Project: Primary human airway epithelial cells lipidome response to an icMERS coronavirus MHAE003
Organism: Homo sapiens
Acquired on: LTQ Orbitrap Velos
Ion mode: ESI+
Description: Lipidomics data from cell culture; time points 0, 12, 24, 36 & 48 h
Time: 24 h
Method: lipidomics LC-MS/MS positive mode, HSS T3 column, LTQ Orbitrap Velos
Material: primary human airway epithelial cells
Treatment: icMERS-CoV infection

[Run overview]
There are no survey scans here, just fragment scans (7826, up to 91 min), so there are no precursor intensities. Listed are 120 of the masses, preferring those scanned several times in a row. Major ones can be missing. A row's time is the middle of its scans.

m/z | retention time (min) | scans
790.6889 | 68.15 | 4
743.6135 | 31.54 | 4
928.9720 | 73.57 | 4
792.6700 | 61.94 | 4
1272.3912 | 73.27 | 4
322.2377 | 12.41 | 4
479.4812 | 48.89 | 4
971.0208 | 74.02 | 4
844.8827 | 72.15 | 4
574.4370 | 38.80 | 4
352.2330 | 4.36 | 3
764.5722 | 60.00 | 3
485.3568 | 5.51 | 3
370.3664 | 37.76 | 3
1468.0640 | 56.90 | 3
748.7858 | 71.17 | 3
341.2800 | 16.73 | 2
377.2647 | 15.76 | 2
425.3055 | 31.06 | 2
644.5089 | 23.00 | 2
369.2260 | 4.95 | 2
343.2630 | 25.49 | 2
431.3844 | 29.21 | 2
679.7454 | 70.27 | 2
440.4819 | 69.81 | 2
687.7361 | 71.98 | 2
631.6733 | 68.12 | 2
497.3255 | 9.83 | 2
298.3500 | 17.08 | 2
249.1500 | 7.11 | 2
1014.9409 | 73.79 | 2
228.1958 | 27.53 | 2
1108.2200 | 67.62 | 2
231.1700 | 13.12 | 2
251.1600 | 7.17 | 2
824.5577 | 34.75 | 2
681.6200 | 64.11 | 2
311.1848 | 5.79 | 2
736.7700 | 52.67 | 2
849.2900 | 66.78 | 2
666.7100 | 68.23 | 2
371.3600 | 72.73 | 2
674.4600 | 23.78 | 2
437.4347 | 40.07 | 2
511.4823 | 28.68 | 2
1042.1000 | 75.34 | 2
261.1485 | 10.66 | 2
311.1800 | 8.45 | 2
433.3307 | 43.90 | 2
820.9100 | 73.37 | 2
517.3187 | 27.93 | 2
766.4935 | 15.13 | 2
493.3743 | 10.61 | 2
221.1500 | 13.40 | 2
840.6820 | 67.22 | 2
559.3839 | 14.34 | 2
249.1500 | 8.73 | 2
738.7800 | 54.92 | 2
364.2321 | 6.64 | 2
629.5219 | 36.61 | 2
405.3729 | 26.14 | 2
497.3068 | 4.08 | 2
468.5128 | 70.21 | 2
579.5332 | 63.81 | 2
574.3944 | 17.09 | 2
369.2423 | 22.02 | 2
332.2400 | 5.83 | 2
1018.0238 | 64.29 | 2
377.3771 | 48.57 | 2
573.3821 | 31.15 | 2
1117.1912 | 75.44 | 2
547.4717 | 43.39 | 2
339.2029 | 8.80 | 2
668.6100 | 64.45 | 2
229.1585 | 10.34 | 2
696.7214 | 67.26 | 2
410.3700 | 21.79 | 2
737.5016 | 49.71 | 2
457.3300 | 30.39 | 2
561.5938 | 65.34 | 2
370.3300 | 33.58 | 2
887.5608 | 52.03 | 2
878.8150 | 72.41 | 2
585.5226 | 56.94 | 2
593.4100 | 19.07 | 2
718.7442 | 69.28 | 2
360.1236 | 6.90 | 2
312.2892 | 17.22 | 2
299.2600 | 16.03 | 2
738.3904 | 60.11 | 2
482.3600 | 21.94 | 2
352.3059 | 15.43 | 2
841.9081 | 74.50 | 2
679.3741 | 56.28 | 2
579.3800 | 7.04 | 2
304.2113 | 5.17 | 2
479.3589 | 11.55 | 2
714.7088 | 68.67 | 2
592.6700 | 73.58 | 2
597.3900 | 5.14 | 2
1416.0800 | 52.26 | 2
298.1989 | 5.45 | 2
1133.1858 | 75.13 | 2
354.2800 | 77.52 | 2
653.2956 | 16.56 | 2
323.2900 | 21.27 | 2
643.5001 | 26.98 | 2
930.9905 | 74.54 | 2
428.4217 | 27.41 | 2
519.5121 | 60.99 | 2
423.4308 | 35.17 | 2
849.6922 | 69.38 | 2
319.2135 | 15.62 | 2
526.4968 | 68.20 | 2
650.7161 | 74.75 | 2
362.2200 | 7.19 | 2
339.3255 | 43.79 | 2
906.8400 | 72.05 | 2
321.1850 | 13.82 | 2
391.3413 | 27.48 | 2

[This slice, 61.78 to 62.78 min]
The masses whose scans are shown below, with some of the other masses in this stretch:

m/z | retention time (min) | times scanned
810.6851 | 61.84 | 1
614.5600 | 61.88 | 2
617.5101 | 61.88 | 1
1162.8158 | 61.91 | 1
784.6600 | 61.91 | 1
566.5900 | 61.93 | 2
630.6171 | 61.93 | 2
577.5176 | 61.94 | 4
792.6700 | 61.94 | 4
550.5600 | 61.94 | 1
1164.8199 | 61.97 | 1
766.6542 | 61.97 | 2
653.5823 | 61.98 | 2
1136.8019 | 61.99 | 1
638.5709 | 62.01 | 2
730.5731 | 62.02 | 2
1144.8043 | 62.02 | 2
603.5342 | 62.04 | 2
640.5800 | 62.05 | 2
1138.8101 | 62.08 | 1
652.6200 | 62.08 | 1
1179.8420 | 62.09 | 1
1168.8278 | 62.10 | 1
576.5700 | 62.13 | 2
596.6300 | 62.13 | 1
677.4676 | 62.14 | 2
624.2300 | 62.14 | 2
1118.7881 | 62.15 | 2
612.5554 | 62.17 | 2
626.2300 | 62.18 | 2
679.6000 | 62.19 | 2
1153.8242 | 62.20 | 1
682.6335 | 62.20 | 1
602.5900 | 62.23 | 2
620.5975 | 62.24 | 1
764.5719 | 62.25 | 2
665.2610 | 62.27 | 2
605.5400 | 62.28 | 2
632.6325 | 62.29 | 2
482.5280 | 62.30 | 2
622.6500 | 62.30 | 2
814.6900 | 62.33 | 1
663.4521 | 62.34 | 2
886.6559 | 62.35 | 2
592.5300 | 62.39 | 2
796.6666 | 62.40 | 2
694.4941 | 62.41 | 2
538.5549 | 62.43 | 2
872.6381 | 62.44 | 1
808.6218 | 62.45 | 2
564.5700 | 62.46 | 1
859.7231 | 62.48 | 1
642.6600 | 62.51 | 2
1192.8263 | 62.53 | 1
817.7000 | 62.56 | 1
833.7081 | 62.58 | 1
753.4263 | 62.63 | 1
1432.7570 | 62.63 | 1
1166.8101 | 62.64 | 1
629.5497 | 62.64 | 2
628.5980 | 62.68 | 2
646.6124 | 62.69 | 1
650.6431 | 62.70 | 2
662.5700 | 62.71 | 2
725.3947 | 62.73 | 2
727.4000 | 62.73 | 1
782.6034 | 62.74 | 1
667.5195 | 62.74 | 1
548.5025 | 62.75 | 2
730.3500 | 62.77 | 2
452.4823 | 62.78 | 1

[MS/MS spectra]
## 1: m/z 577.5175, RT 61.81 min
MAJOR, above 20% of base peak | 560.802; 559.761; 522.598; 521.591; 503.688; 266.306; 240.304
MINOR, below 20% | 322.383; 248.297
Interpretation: Likely inorganic or metal-containing ion. Confidence 0.65.

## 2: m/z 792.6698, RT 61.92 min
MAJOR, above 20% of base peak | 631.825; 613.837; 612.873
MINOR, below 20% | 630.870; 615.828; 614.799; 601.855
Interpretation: The ion is C48H90NO7+. A better scan would help confirm this. Some main peaks are unassigned, so the spectrum may be mixed.

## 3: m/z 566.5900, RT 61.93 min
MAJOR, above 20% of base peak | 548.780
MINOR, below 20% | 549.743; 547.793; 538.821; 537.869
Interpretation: Likely inorganic or metal-containing ion. A better scan would help confirm this. Confidence 0.67.

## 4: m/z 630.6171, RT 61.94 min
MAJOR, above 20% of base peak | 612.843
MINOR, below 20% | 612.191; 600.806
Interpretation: Likely inorganic or metal-containing ion. Confidence 0.80.

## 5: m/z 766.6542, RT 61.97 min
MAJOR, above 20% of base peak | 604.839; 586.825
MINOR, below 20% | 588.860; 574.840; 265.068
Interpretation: The ion is C46H88NO7+. A better scan would help confirm this. Some main peaks are unassigned, so the spectrum may be mixed.

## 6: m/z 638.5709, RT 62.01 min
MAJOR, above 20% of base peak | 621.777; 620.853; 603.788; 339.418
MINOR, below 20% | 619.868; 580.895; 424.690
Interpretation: The ion is C39H76NO5+. A better scan would help confirm this. Some main peaks are unassigned, so the spectrum may be mixed.

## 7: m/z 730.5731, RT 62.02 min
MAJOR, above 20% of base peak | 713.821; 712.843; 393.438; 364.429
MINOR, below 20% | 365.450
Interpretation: The ion is C41H81NO7P+. A better scan would help confirm this. Some main peaks are unassigned, so the spectrum may be mixed.

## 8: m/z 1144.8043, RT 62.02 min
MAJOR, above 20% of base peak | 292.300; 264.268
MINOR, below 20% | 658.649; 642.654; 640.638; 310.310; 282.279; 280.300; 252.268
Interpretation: Tentative composition C62H114NO17+. Confidence 0.76.
Assigned peaks:
252.268: C17H34N+
264.268: C18H34N+
280.300: C19H38N+
282.279: C18H36NO+
292.300: C20H38N+
310.310: C20H40NO+
640.638: C44H82NO+
642.654: C44H84NO+
658.649: C44H84NO2+

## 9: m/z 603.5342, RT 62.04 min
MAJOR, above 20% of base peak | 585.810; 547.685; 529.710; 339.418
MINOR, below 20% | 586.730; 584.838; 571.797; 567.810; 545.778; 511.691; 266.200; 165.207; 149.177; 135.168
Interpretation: Likely inorganic or metal-containing ion. Confidence 0.65.

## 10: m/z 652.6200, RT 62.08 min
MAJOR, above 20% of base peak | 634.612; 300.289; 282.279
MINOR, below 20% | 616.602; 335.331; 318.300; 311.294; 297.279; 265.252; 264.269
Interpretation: Tentatively the lipid Cer 41:1;O3 (C41H81NO4, [M+H]+). Confidence 0.54.
Assigned peaks:
264.269: C18H34N+
265.252: C18H33O+
282.279: C18H36NO+
297.279: C19H37O2+
300.289: C18H38NO2+
311.294: C20H39O2+
318.300: C18H40NO3+
335.331: C23H43O+
616.602: C41H78NO2+ (loss of 2 H2O)
634.612: C41H80NO3+ (loss of H2O)

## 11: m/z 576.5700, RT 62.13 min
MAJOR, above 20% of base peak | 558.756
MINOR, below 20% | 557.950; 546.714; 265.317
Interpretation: Likely inorganic or metal-containing ion. Confidence 0.65.

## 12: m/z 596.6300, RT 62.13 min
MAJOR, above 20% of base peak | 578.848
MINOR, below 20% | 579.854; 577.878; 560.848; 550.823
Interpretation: Likely inorganic or metal-containing ion. Confidence 0.80.

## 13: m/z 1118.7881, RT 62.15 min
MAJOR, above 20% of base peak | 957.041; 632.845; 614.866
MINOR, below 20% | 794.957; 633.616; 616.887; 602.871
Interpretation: The ion is C60H112NO17+. A better scan would help confirm this. Some main peaks are unassigned, so the spectrum may be mixed.

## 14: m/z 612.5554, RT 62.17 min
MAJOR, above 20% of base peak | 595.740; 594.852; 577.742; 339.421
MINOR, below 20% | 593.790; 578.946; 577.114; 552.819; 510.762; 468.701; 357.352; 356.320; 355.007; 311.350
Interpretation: Tentative composition C37H74NO5+. Some main peaks are unassigned, so the spectrum may be mixed.

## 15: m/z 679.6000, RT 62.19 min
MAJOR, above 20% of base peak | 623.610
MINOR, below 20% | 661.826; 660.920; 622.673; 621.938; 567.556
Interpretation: Likely inorganic or metal-containing ion. Confidence 0.65.

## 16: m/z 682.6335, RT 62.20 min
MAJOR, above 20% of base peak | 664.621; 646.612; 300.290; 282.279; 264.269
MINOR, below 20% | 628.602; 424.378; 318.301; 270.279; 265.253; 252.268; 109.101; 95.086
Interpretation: Tentatively the lipid Cer 42:1;O4 (C42H83NO5, [M+H]+). Confidence 0.55.
Assigned peaks:
95.086: C7H11+
109.101: C8H13+
252.268: C17H34N+
264.269: C18H34N+
265.253: C18H33O+
270.279: C17H36NO+
282.279: C18H36NO+
300.290: C18H38NO2+
318.301: C18H40NO3+
424.378: C26H50NO3+
628.602: C42H78NO2+ (loss of 3 H2O)
646.612: C42H80NO3+ (loss of 2 H2O)
664.621: C42H82NO4+ (loss of H2O)

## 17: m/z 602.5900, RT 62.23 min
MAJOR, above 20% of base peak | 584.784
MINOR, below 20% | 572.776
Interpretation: Likely inorganic or metal-containing ion. Confidence 0.80.

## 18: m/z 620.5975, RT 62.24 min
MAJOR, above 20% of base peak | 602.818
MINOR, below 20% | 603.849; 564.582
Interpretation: Likely inorganic or metal-containing ion. Confidence 0.65.

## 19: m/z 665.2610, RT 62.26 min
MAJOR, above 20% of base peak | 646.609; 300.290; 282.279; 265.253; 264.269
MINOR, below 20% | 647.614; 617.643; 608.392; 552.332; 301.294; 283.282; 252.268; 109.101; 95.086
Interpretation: By mass alone: 109.101 C8H13+, 95.086 C7H11+.

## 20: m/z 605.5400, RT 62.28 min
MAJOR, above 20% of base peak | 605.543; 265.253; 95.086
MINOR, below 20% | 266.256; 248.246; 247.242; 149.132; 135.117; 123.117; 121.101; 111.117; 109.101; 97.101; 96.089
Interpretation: By mass alone: 149.132 C11H17+, 135.117 C10H15+, 123.117 C9H15+, 121.101 C9H13+, 111.117 C8H15+, 109.101 C8H13+, 97.101 C7H13+, 95.086 C7H11+. Formula candidates: C39H74O2P+ 0.50; C41H69N2O+ 0.49. The first would be C39H73O2P as [M+H]+.

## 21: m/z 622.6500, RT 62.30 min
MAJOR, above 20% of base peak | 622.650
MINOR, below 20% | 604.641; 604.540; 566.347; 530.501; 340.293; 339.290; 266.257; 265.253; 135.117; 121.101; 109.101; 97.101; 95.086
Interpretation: Tentative composition C41H84NO2+. Confidence 0.51.
Assigned peaks:
95.086: C7H11+
97.101: C7H13+
109.101: C8H13+
121.101: C9H13+
135.117: C10H15+
265.253: C18H33O+
604.641: C41H82NO+ (loss of H2O)
622.650: C41H84NO2+ (precursor)

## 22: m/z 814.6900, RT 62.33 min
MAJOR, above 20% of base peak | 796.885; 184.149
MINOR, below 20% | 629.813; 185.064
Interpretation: Tentative composition C51H92NO6+. Some main peaks are unassigned, so the spectrum may be mixed.

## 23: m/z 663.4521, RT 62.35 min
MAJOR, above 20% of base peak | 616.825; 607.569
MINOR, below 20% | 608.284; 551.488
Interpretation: The ion is C42H64O4P+. A better scan would help confirm this. Some main peaks are unassigned, so the spectrum may be mixed.

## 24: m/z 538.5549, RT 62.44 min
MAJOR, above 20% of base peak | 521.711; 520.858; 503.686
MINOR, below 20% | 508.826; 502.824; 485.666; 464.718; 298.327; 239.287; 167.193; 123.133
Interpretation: The ion is C35H72NO2+. A better scan would help confirm this.

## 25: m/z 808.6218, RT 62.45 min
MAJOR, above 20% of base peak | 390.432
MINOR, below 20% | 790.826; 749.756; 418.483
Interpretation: Tentative composition C47H87NO7P+. A better scan would help confirm this. Some main peaks are unassigned, so the spectrum may be mixed.

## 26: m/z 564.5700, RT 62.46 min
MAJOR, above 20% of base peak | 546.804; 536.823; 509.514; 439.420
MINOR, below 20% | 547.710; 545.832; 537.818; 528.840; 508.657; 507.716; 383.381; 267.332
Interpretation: Likely inorganic or metal-containing ion. Confidence 0.65.

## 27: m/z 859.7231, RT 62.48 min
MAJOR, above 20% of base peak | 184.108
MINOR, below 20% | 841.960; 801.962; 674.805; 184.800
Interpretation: Tentative composition C49H100N2O7P+. A better scan would help confirm this.

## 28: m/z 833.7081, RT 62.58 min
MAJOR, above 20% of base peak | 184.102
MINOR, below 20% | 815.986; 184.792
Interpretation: Tentative composition C47H98N2O7P+. A better scan would help confirm this. Confidence 0.80.

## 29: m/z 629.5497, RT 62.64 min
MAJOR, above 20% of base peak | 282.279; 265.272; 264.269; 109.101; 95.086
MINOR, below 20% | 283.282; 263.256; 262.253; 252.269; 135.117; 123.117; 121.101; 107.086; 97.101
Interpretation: Likely inorganic or metal-containing ion. A better scan would help confirm this. Confidence 0.76.

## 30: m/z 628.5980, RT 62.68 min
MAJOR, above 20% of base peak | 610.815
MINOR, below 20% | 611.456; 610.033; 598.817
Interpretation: Likely inorganic or metal-containing ion. A better scan would help confirm this. Confidence 0.78.

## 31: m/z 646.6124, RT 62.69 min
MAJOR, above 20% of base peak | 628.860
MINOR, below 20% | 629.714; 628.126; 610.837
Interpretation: Likely inorganic or metal-containing ion. Confidence 0.65.

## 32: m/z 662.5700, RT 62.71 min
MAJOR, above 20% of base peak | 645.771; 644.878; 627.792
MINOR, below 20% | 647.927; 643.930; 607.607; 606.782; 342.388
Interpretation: Likely inorganic or metal-containing ion. Confidence 0.65.

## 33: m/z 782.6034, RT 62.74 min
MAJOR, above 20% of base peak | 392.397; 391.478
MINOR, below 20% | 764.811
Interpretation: Tentative composition C45H85NO7P+. A better scan would help confirm this.

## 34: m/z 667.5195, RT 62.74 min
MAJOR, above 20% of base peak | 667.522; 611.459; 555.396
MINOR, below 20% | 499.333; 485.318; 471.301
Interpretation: Tentative composition C43H72O3P+. Confidence 0.51.
Assigned peaks:
471.301: C29H44O3P+
485.318: C30H46O3P+
499.333: C31H48O3P+
555.396: C35H56O3P+
611.459: C39H64O3P+ (loss of C4H8)
667.522: C43H72O3P+ (precursor)

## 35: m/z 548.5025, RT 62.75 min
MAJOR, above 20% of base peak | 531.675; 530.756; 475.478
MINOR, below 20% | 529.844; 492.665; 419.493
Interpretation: Likely inorganic or metal-containing ion. Confidence 0.65.

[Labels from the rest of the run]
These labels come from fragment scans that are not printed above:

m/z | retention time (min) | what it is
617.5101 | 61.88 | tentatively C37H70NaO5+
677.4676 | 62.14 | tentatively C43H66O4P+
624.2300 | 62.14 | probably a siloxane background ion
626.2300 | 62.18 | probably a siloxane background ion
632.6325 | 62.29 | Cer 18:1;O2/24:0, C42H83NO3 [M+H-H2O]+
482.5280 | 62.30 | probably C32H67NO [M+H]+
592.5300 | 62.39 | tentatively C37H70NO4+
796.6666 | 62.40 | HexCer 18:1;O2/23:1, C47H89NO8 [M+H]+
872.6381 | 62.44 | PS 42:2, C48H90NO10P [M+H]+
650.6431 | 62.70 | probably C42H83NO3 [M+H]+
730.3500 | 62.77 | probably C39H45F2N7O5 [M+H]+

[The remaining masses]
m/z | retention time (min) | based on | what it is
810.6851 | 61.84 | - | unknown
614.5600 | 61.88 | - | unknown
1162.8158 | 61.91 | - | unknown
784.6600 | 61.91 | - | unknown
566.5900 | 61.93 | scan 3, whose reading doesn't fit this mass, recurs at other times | unknown (perhaps background, or a peak's tail)
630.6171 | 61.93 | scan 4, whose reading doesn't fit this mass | unknown
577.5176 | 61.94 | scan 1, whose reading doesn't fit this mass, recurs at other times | unknown (perhaps background, or a peak's tail)
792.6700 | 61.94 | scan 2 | probably C48H90NO7+ (the spectrum may be mixed)
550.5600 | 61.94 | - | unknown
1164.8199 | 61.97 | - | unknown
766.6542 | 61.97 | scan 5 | probably C46H88NO7+ (the spectrum may be mixed)
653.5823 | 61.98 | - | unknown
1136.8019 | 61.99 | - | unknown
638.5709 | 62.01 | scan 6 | probably C39H76NO5+ (the spectrum may be mixed)
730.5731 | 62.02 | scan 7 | probably C41H81NO7P+ (the spectrum may be mixed)
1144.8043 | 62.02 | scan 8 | tentatively C62H114NO17+
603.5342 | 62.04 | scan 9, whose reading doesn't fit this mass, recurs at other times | unknown (perhaps background, or a peak's tail)
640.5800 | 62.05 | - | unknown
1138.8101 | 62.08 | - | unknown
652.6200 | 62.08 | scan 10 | tentatively Cer 41:1;O3, C41H81NO4 [M+H]+
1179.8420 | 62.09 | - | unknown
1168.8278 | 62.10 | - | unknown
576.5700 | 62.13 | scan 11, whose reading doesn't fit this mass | unknown
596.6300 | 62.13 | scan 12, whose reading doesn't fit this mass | unknown
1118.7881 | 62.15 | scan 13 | probably C60H112NO17+ (the spectrum may be mixed)
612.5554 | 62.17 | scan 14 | tentatively C37H74NO5+ (the spectrum may be mixed)
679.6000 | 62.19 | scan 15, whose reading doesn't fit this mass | unknown
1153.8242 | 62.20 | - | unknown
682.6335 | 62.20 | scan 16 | tentatively Cer 42:1;O4, C42H83NO5 [M+H]+
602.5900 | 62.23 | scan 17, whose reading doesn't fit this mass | unknown
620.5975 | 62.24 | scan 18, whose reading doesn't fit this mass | unknown
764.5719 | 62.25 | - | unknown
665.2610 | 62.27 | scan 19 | unknown
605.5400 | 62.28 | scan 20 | unknown
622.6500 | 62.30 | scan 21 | tentatively C41H84NO2+
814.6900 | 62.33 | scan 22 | tentatively C51H92NO6+ (the spectrum may be mixed)
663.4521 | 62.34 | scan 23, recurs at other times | probably C42H64O4P+ (the spectrum may be mixed) (perhaps background, or a peak's tail)
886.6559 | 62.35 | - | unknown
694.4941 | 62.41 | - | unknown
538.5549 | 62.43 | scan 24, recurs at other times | probably C35H72NO2+ (perhaps background, or a peak's tail)
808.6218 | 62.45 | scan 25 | tentatively C47H87NO7P+ (the spectrum may be mixed)
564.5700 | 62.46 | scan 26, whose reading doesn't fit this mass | unknown
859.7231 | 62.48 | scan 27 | tentatively C49H100N2O7P+
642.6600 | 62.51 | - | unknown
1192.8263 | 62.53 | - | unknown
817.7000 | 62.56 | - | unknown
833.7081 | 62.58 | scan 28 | tentatively C47H98N2O7P+
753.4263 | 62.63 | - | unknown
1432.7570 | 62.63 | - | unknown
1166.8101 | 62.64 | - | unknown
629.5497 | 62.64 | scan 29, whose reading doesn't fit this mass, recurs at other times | unknown (perhaps background, or a peak's tail)
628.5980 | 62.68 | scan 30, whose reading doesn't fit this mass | unknown
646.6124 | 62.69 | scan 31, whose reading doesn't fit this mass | unknown
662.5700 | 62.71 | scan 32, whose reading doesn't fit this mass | unknown
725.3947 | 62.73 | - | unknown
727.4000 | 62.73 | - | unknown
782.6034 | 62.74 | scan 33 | tentatively C45H85NO7P+
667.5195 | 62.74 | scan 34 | tentatively C43H72O3P+
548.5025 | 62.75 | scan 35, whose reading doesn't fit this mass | unknown
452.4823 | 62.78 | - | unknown